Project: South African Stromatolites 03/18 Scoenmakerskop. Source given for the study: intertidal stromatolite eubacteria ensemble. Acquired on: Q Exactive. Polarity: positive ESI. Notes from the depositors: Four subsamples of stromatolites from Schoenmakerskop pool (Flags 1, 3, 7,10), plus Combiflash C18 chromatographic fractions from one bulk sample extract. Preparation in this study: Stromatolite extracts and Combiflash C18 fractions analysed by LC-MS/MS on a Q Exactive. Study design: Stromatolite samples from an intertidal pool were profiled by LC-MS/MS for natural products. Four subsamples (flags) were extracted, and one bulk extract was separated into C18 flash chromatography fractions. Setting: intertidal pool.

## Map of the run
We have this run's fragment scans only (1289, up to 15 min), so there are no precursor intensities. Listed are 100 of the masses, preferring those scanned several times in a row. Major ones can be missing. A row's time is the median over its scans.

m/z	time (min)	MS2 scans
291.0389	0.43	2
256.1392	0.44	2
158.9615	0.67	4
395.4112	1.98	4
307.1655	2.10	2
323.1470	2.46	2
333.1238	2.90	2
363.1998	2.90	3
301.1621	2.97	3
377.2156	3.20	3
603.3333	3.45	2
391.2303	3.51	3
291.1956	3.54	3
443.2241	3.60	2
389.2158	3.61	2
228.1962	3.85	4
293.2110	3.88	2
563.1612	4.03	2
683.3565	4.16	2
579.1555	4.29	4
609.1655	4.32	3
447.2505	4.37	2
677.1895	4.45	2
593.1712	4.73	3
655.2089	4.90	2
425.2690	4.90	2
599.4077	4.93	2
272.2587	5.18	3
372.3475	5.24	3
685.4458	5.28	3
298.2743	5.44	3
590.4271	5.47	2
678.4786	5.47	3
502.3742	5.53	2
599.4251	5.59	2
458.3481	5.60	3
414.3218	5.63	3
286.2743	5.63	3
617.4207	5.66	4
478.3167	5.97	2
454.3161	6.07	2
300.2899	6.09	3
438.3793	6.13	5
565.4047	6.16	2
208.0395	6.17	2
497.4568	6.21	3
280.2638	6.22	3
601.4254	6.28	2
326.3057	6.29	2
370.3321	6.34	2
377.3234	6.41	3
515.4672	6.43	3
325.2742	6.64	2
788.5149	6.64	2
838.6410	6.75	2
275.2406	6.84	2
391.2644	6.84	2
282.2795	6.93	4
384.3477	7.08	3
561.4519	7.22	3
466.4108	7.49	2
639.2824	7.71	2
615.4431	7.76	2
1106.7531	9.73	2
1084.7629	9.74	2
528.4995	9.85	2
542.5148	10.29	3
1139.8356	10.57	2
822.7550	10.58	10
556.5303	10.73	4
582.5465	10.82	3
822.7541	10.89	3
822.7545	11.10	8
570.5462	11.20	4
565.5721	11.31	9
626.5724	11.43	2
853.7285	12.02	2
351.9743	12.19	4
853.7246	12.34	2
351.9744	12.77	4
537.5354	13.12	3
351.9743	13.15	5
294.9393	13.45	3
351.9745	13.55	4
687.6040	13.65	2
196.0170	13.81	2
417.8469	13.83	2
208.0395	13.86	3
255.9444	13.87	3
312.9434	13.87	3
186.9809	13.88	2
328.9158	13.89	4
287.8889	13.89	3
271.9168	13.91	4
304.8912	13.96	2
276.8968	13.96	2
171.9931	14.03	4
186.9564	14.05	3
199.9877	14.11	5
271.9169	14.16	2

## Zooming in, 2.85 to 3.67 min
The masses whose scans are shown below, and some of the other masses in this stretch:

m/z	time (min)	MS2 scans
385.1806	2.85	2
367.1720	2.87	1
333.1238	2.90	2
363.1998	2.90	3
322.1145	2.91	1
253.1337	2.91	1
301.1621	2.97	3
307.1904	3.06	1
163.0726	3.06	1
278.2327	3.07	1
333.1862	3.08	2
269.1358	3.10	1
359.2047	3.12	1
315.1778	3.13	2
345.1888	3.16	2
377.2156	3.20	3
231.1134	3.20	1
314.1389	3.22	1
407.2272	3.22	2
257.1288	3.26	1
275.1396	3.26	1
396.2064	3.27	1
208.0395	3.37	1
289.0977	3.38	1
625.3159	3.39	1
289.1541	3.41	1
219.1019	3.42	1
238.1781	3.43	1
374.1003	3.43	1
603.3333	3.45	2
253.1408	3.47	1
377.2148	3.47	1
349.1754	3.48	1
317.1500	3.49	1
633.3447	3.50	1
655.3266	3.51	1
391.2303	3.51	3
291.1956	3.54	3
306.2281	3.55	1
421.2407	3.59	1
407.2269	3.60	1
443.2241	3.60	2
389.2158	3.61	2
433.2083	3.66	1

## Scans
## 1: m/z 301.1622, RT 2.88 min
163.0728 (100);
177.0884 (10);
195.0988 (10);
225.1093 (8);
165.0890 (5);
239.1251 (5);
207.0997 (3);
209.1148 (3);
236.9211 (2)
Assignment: Likely formula C11H20N6O4 ([M+H]+, ion C11H21N6O4+).
Possible structures (probability):
COCNc1nc(N(CO)COC)nc(N(CO)COC)n1 as [M+H-H2O]+ 0.18
COCNc1nc(NC(C)=O)nc(N(COC)COC)n1 as [M+H]+ 0.07
COCN(CO)c1nc(NCO)nc(N(COC)COC)n1 as [M+H-H2O]+ 0.06
COCNc1nc(N(C)COC)nc(N(C=O)COC)n1 as [M+H]+ 0.04
something else 0.65
Fragment ions:
163.0728 = C6H7N6+
165.0890 = C6H9N6+
195.0988 = C7H11N6O+
225.1093 = C8H13N6O2+ loss of C3H8O2
239.1251 = C9H15N6O2+ loss of C2H6O2

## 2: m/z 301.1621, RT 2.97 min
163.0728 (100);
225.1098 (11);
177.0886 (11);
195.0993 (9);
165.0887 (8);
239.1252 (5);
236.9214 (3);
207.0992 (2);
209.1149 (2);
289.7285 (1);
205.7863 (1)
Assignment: Likely formula C11H20N6O4 ([M+H]+, ion C11H21N6O4+).
Possible structures (probability):
COCNc1nc(N(CO)COC)nc(N(CO)COC)n1 as [M+H-H2O]+ 0.18
COCNc1nc(NC(C)=O)nc(N(COC)COC)n1 as [M+H]+ 0.07
COCN(CO)c1nc(NCO)nc(N(COC)COC)n1 as [M+H-H2O]+ 0.06
COCNc1nc(N(C)COC)nc(N(C=O)COC)n1 as [M+H]+ 0.04
something else 0.65
Fragment ions:
163.0728 = C6H7N6+
165.0887 = C6H9N6+
195.0993 = C7H11N6O+
225.1098 = C8H13N6O2+ loss of C3H8O2
239.1252 = C9H15N6O2+ loss of C2H6O2

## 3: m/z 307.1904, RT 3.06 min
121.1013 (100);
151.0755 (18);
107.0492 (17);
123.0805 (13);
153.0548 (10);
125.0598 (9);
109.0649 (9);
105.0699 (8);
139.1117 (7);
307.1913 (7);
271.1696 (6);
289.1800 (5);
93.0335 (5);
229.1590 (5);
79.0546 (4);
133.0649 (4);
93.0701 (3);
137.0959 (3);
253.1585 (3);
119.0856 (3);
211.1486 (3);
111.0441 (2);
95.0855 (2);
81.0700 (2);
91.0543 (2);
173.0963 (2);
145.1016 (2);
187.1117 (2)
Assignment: The ion is C18H27O4+.
Fragment ions:
93.0335 = C6H5O+
105.0699 = C8H9+
107.0492 = C7H7O+
109.0649 = C7H9O+
121.1013 = C9H13+
123.0805 = C8H11O+
125.0598 = C7H9O2+
139.1117 = C9H15O+
151.0755 = C9H11O2+
153.0548 = C8H9O3+
229.1590 = C16H21O+ loss of C2H6O3
271.1696 = C18H23O2+ loss of 2 H2O
289.1800 = C18H25O3+ loss of H2O
307.1913 = C18H27O4+ precursor

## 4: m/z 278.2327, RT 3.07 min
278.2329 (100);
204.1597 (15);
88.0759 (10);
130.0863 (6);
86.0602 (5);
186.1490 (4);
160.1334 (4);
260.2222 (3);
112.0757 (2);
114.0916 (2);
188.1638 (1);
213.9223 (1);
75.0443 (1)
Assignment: Likely formula C14H31NO4 ([M+H]+, ion C14H32NO4+).
Possible structures for C14H31NO4 [M+H]+ (probability):
1-butoxy-3-[(3-butoxy-2-hydroxypropyl)amino]propan-2-ol, CCCCOCC(O)CNCC(O)COCCCC 0.44
something else 0.56
Fragment ions:
86.0602 = C4H8NO+
88.0759 = C4H10NO+
112.0757 = C6H10NO+
114.0916 = C6H12NO+
130.0863 = C6H12NO2+
160.1334 = C8H18NO2+
188.1638 = C10H22NO2+ loss of C4H10O2
204.1597 = C10H22NO3+ loss of C4H10O
260.2222 = C14H30NO3+ loss of H2O
278.2329 = C14H32NO4+ precursor

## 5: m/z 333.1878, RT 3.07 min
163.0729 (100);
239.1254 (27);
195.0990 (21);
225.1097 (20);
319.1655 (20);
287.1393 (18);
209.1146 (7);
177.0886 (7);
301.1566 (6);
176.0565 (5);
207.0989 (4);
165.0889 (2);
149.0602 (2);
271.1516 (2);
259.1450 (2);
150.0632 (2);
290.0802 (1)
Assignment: Likely formula C12H24N6O5 ([M+H]+, ion C12H25N6O5+).
Possible structures for C12H24N6O5 [M+H]+ (probability):
COCN(COC)c1nc(NCO)nc(N(COC)COC)n1 0.47
COCNc1nc(N(CO)COC)nc(N(COC)COC)n1 0.30
something else 0.23
Fragment ions:
163.0729 = C6H7N6+
176.0565 = C7H6N5O+
177.0886 = C7H9N6+
239.1254 = C9H15N6O2+

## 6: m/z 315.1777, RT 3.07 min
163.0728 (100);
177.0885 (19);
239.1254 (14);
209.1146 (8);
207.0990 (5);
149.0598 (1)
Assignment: The ion is C12H23N6O4+. This ion alone may not settle the call.
Fragment ions:
163.0728 = C6H7N6+
209.1146 = C8H13N6O+
239.1254 = C9H15N6O2+ loss of C3H8O2

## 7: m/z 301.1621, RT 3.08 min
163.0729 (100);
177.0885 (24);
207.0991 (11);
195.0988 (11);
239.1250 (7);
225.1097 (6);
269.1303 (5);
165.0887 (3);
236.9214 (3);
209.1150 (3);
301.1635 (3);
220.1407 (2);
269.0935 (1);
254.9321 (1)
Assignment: Likely formula C11H20N6O4 ([M+H]+, ion C11H21N6O4+).
Possible structures (probability):
COCNc1nc(N(CO)COC)nc(N(CO)COC)n1 as [M+H-H2O]+ 0.18
COCNc1nc(NC(C)=O)nc(N(COC)COC)n1 as [M+H]+ 0.07
COCN(CO)c1nc(NCO)nc(N(COC)COC)n1 as [M+H-H2O]+ 0.06
COCNc1nc(N(C)COC)nc(N(C=O)COC)n1 as [M+H]+ 0.04
something else 0.65
Fragment ions:
163.0729 = C6H7N6+
195.0988 = C7H11N6O+
207.0991 = C8H11N6O+
225.1097 = C8H13N6O2+ loss of C3H8O2
239.1250 = C9H15N6O2+ loss of C2H6O2
301.1635 = C11H21N6O4+ precursor

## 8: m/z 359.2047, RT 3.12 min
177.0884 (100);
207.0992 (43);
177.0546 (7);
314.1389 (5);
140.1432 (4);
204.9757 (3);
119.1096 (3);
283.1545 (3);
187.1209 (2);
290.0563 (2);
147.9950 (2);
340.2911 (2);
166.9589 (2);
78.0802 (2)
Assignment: The ion is C14H27N6O5+. Likely class: Organonitrogen compounds.
Fragment ions:
177.0546 = C10H9O3+
177.0884 = C7H9N6+

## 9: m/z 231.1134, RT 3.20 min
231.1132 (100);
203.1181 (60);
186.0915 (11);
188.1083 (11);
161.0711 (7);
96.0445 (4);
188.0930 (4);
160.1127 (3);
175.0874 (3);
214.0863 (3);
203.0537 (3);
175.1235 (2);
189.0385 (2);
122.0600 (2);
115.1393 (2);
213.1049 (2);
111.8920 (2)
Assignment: The ion is C13H15N2O2+.
Fragment ions:
96.0445 = C5H6NO+
160.1127 = C11H14N+ loss of C2HNO2
161.0711 = C9H9N2O+ loss of C4H6O
175.0874 = C10H11N2O+ loss of C3H4O
175.1235 = C11H15N2+ loss of C2O2
186.0915 = C12H12NO+ loss of CH3NO
203.1181 = C12H15N2O+ loss of CO
214.0863 = C13H12NO2+ loss of NH3
231.1132 = C13H15N2O2+ precursor

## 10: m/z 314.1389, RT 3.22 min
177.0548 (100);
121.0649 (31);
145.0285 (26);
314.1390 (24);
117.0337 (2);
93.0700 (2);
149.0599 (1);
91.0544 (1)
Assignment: [M+H]+ of feruloyltyramine (C18H19NO4); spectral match. COc1cc(C=CC(=O)NCCc2ccc(O)cc2)ccc1O. Compound class: Benzenoids > Phenols.
Fragment ions:
91.0544 = C7H7+ benzyl/tropylium
93.0700 = C7H9+
117.0337 = C8H5O+
121.0649 = C8H9O+ (*CCc1ccc(O)cc1)
145.0285 = C9H5O2+
149.0599 = C9H9O2+ (*C=Cc1ccc(O)c(OC)c1)
177.0548 = C10H9O3+ feruloyl acylium
314.1390 = C18H20NO4+ precursor

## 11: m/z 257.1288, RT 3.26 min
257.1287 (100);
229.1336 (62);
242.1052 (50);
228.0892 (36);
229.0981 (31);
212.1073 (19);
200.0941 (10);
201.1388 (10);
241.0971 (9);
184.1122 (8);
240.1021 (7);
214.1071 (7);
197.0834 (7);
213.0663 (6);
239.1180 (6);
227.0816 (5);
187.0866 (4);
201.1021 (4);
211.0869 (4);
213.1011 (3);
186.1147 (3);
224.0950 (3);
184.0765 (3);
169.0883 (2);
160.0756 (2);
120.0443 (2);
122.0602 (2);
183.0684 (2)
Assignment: The ion is C15H17N2O2+.
Fragment ions:
184.0765 = C12H10NO+ loss of C3H7NO
184.1122 = C13H14N+ loss of C2H3NO2
187.0866 = C11H11N2O+ loss of C4H6O
197.0834 = C13H11NO+•
200.0941 = C12H12N2O+•
201.1021 = C12H13N2O+ loss of C3H4O
201.1388 = C13H17N2+ loss of C2O2
211.0869 = C13H11N2O+ loss of C2H6O
212.1073 = C14H14NO+ loss of CH3NO
213.0663 = C12H9N2O2+ loss of C3H8
227.0816 = C13H11N2O2+ loss of C2H6
228.0892 = C13H12N2O2+•
229.0981 = C13H13N2O2+ loss of C2H4
229.1336 = C14H17N2O+ loss of CO
239.1180 = C15H15N2O+ loss of H2O
240.1021 = C15H14NO2+ loss of NH3
241.0971 = C14H13N2O2+ loss of CH4
242.1052 = C14H14N2O2+•
257.1287 = C15H17N2O2+ precursor

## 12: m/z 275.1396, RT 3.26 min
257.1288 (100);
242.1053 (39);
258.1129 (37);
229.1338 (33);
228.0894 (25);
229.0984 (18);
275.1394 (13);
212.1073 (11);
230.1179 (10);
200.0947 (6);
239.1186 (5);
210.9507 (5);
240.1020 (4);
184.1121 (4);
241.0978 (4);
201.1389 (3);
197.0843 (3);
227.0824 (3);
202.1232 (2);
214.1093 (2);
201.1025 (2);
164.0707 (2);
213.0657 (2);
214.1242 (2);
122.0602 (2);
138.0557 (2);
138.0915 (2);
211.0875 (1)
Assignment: Likely formula C15H18N2O3 ([M+H]+, ion C15H19N2O3+).
Fragment ions:
184.1121 = C13H14N+ loss of C2H5NO3
212.1073 = C14H14NO+ loss of CH5NO2
228.0894 = C13H12N2O2+•
229.0984 = C13H13N2O2+ loss of C2H6O
229.1338 = C14H17N2O+ loss of CH2O2
230.1179 = C14H16NO2+ loss of CH3NO
239.1186 = C15H15N2O+ loss of 2 H2O
240.1020 = C15H14NO2+ loss of H2O + NH3
242.1053 = C14H14N2O2+•
257.1288 = C15H17N2O2+ loss of H2O
258.1129 = C15H16NO3+ loss of NH3
275.1394 = C15H19N2O3+ precursor

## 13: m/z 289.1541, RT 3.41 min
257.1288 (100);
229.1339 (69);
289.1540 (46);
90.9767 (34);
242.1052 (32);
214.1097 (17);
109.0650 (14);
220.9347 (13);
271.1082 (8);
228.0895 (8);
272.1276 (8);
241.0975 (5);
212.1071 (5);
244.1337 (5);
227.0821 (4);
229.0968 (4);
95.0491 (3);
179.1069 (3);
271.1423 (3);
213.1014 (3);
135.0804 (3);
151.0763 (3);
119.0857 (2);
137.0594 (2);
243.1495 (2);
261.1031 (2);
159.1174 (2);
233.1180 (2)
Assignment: Likely formula C16H20N2O3 ([M+H]+, ion C16H21N2O3+).
Possible structures for C16H20N2O3 [M+H]+ (probability):
Rollipyrrole, C=CC1=C(C)C(=O)NC1(C=C1NC(=O)C(CC)=C1C)OC 0.10
CCC1=C(C)C(=O)NC1=Cc1[nH]c(C)c(C(=O)OC)c1C 0.04
CCC1=C(C)C(=O)NC1=Cc1[nH]cc(CCC(=O)O)c1C 0.03
something else 0.83
Fragment ions:
109.0650 = C7H9O+
212.1071 = C14H14NO+ loss of C2H7NO2
214.1097 = C13H14N2O+•
229.1339 = C14H17N2O+ loss of C2H4O2
241.0975 = C14H13N2O2+
242.1052 = C14H14N2O2+•
244.1337 = C15H18NO2+ loss of CH3NO
257.1288 = C15H17N2O2+ loss of CH4O
272.1276 = C16H18NO3+ loss of NH3
289.1540 = C16H21N2O3+ precursor

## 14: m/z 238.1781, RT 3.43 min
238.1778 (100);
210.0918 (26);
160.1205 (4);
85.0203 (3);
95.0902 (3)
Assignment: The ion is C12H25NNaO2+. This ion alone may not settle the call.

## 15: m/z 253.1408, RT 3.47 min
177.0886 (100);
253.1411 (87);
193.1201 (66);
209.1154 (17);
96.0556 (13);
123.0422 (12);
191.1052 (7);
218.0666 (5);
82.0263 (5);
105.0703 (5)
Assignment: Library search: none. Candidate ion formulas, none certain: C10H17N6O2+ 0.34; C12H22NaO4+ 0.08. Losses from the precursor: C2H4O2 to 193.1201. By mass alone: 96.0556 C4H6N3+.

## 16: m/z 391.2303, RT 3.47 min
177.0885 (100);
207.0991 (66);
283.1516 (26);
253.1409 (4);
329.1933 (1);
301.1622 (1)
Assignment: [M+H]+, C15H30N6O6, COCN(COC)c1nc(N(COC)COC)nc(N(COC)COC)n1, Hexa(methoxymethyl)melamine [level 2]. Belongs to Organonitrogen compounds.
Fragment ions:
177.0885 = C7H9N6+
207.0991 = C8H11N6O+
301.1622 = C11H21N6O4+ loss of C4H10O2
329.1933 = C13H25N6O4+ loss of C2H6O2

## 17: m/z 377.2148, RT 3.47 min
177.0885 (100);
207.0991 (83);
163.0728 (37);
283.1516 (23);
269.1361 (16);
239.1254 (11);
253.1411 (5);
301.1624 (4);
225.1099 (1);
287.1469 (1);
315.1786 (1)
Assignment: C14H28N6O6, [M+H]+, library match (level 2). SMILES COCN(CO)c1nc(N(COC)COC)nc(N(COC)COC)n1 No standard was run, so an isomer is possible.
Fragment ions:
163.0728 = C6H7N6+
177.0885 = C7H9N6+
207.0991 = C8H11N6O+
269.1361 = C12H19N3O4+•
283.1516 = C11H19N6O3+
287.1469 = C10H19N6O4+ loss of C4H10O2
301.1624 = C11H21N6O4+ loss of C3H8O2

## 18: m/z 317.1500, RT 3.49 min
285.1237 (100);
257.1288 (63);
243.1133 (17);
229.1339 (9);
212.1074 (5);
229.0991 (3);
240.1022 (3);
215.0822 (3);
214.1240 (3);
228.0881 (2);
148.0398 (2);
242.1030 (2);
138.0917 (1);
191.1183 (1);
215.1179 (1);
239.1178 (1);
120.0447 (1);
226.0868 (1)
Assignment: Likely formula C17H20N2O4 ([M+H]+, ion C17H21N2O4+).
Fragment ions:
212.1074 = C14H14NO+
229.1339 = C14H17N2O+ loss of C3H4O3
243.1133 = C14H15N2O2+ loss of C3H6O2
257.1288 = C15H17N2O2+ loss of C2H4O2
285.1237 = C16H17N2O3+ loss of CH4O

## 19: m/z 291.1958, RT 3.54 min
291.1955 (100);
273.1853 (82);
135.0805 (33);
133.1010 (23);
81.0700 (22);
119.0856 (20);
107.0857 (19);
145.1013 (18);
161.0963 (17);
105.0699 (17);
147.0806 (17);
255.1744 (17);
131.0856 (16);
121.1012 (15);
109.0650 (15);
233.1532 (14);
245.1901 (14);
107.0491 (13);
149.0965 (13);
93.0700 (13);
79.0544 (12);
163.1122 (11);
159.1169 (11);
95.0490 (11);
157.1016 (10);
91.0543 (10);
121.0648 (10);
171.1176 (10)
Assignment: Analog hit: Dihydroartemisinin | CC1CCC2C(C)C(O)OC3OC4(C)CCC1C32OO4 | [M+H-2H2O]+ | delta +42.0470 | +C3H6. (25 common, 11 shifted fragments) That gives C18H27O3+. Treat the relationship as a lead only.
Fragment ions:
79.0544 = C6H7+
81.0700 = C6H9+
91.0543 = C7H7+
93.0700 = C7H9+
95.0490 = C6H7O+
105.0699 = C8H9+
107.0857 = C8H11+
109.0650 = C7H9O+
119.0856 = C9H11+
121.0648 = C8H9O+
121.1012 = C9H13+
131.0856 = C10H11+
133.1010 = C10H13+
135.0805 = C9H11O+
145.1013 = C11H13+
147.0806 = C10H11O+
149.0965 = C10H13O+
157.1016 = C12H13+
159.1169 = C12H15+
161.0963 = C11H13O+
163.1122 = C11H15O+
171.1176 = C13H15+
233.1532 = C15H21O2+ loss of C3H6O
245.1901 = C17H25O+ loss of CH2O2
255.1744 = C18H23O+ loss of 2 H2O
273.1853 = C18H25O2+ loss of H2O
291.1955 = C18H27O3+ precursor

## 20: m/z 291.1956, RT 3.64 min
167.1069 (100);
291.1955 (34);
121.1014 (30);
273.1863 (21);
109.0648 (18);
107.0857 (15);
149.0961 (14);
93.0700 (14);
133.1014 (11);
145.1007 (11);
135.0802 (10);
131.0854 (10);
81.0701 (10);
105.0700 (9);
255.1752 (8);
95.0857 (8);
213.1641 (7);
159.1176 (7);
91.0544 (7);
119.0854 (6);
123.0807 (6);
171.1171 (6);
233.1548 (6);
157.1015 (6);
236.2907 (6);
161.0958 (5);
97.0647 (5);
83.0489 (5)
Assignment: The ion is C18H27O3+.
Fragment ions:
81.0701 = C6H9+
83.0489 = C5H7O+
91.0544 = C7H7+
93.0700 = C7H9+
95.0857 = C7H11+
97.0647 = C6H9O+
105.0700 = C8H9+
107.0857 = C8H11+
109.0648 = C7H9O+
119.0854 = C9H11+
121.1014 = C9H13+
123.0807 = C8H11O+
131.0854 = C10H11+
133.1014 = C10H13+
135.0802 = C9H11O+
145.1007 = C11H13+
149.0961 = C10H13O+
157.1015 = C12H13+
159.1176 = C12H15+
161.0958 = C11H13O+
167.1069 = C10H15O2+
171.1171 = C13H15+
213.1641 = C16H21+ loss of C2H6O3
233.1548 = C15H21O2+ loss of C3H6O
255.1752 = C18H23O+ loss of 2 H2O
273.1863 = C18H25O2+ loss of H2O
291.1955 = C18H27O3+ precursor

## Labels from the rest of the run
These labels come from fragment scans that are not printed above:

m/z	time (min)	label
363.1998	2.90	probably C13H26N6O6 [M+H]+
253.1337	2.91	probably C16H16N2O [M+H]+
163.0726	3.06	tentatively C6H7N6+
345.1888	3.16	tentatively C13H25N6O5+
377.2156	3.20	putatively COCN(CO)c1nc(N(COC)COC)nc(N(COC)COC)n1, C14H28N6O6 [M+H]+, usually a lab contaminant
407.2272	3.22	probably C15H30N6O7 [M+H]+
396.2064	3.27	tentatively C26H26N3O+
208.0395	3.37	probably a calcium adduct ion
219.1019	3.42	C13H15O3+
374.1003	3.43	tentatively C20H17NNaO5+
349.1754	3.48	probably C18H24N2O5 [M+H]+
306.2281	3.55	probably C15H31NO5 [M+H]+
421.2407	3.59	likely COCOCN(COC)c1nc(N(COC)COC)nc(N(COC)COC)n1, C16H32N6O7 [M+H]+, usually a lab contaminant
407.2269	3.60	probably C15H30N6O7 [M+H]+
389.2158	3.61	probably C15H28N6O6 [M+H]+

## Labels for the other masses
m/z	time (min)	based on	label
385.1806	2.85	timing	probably [M+Na]+ of the molecule that gives 363.1998 (C13H26N6O6)
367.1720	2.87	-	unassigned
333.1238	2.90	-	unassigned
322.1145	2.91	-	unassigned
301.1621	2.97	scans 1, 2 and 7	probably C11H20N6O4 [M+H]+
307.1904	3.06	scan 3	C18H27O4+
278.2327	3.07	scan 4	probably C14H31NO4 [M+H]+
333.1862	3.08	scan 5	probably C12H24N6O5 [M+H]+
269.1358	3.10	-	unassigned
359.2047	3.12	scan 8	C14H27N6O5+
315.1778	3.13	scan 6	probably C12H23N6O4+
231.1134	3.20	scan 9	C13H15N2O2+
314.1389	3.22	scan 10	putatively feruloyltyramine, C18H19NO4 [M+H]+
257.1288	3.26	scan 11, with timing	probably [M+H-H2O]+ of the molecule that gives 275.1396 (C15H18N2O3)
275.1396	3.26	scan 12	probably C15H18N2O3 [M+H]+
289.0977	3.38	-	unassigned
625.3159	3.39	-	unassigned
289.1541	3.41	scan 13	probably C16H20N2O3 [M+H]+
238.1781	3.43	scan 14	probably C12H25NNaO2+
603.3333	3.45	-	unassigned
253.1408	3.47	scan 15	unassigned
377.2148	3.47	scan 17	putatively COCN(CO)c1nc(N(COC)COC)nc(N(COC)COC)n1, C14H28N6O6 [M+H]+, usually a lab contaminant
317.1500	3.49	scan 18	probably C17H20N2O4 [M+H]+
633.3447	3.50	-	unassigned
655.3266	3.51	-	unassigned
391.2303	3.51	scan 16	putatively Hexa(methoxymethyl)melamine, C15H30N6O6 [M+H]+, usually a lab contaminant
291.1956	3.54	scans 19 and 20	C18H27O3+
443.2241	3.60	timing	probably [M+Na]+ of the molecule that gives 421.2407 (likely COCOCN(COC)c1nc(N(COC)COC)nc(N(COC)COC)n1), usually a lab contaminant
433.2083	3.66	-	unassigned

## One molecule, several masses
- At 2.90 min, 2 masses probably come from one molecule, C13H26N6O6: 363.1998 [M+H]+ and 385.1806 [M+Na]+.
- At 3.26 min, 2 masses probably come from one molecule, C15H18N2O3: 275.1396 [M+H]+ and 257.1288 [M+H-H2O]+.
- At 3.59 min, 2 masses probably come from one molecule, likely COCOCN(COC)c1nc(N(COC)COC)nc(N(COC)COC)n1 (C16H32N6O7), usually a lab contaminant: 421.2407 [M+H]+ and 443.2241 [M+Na]+.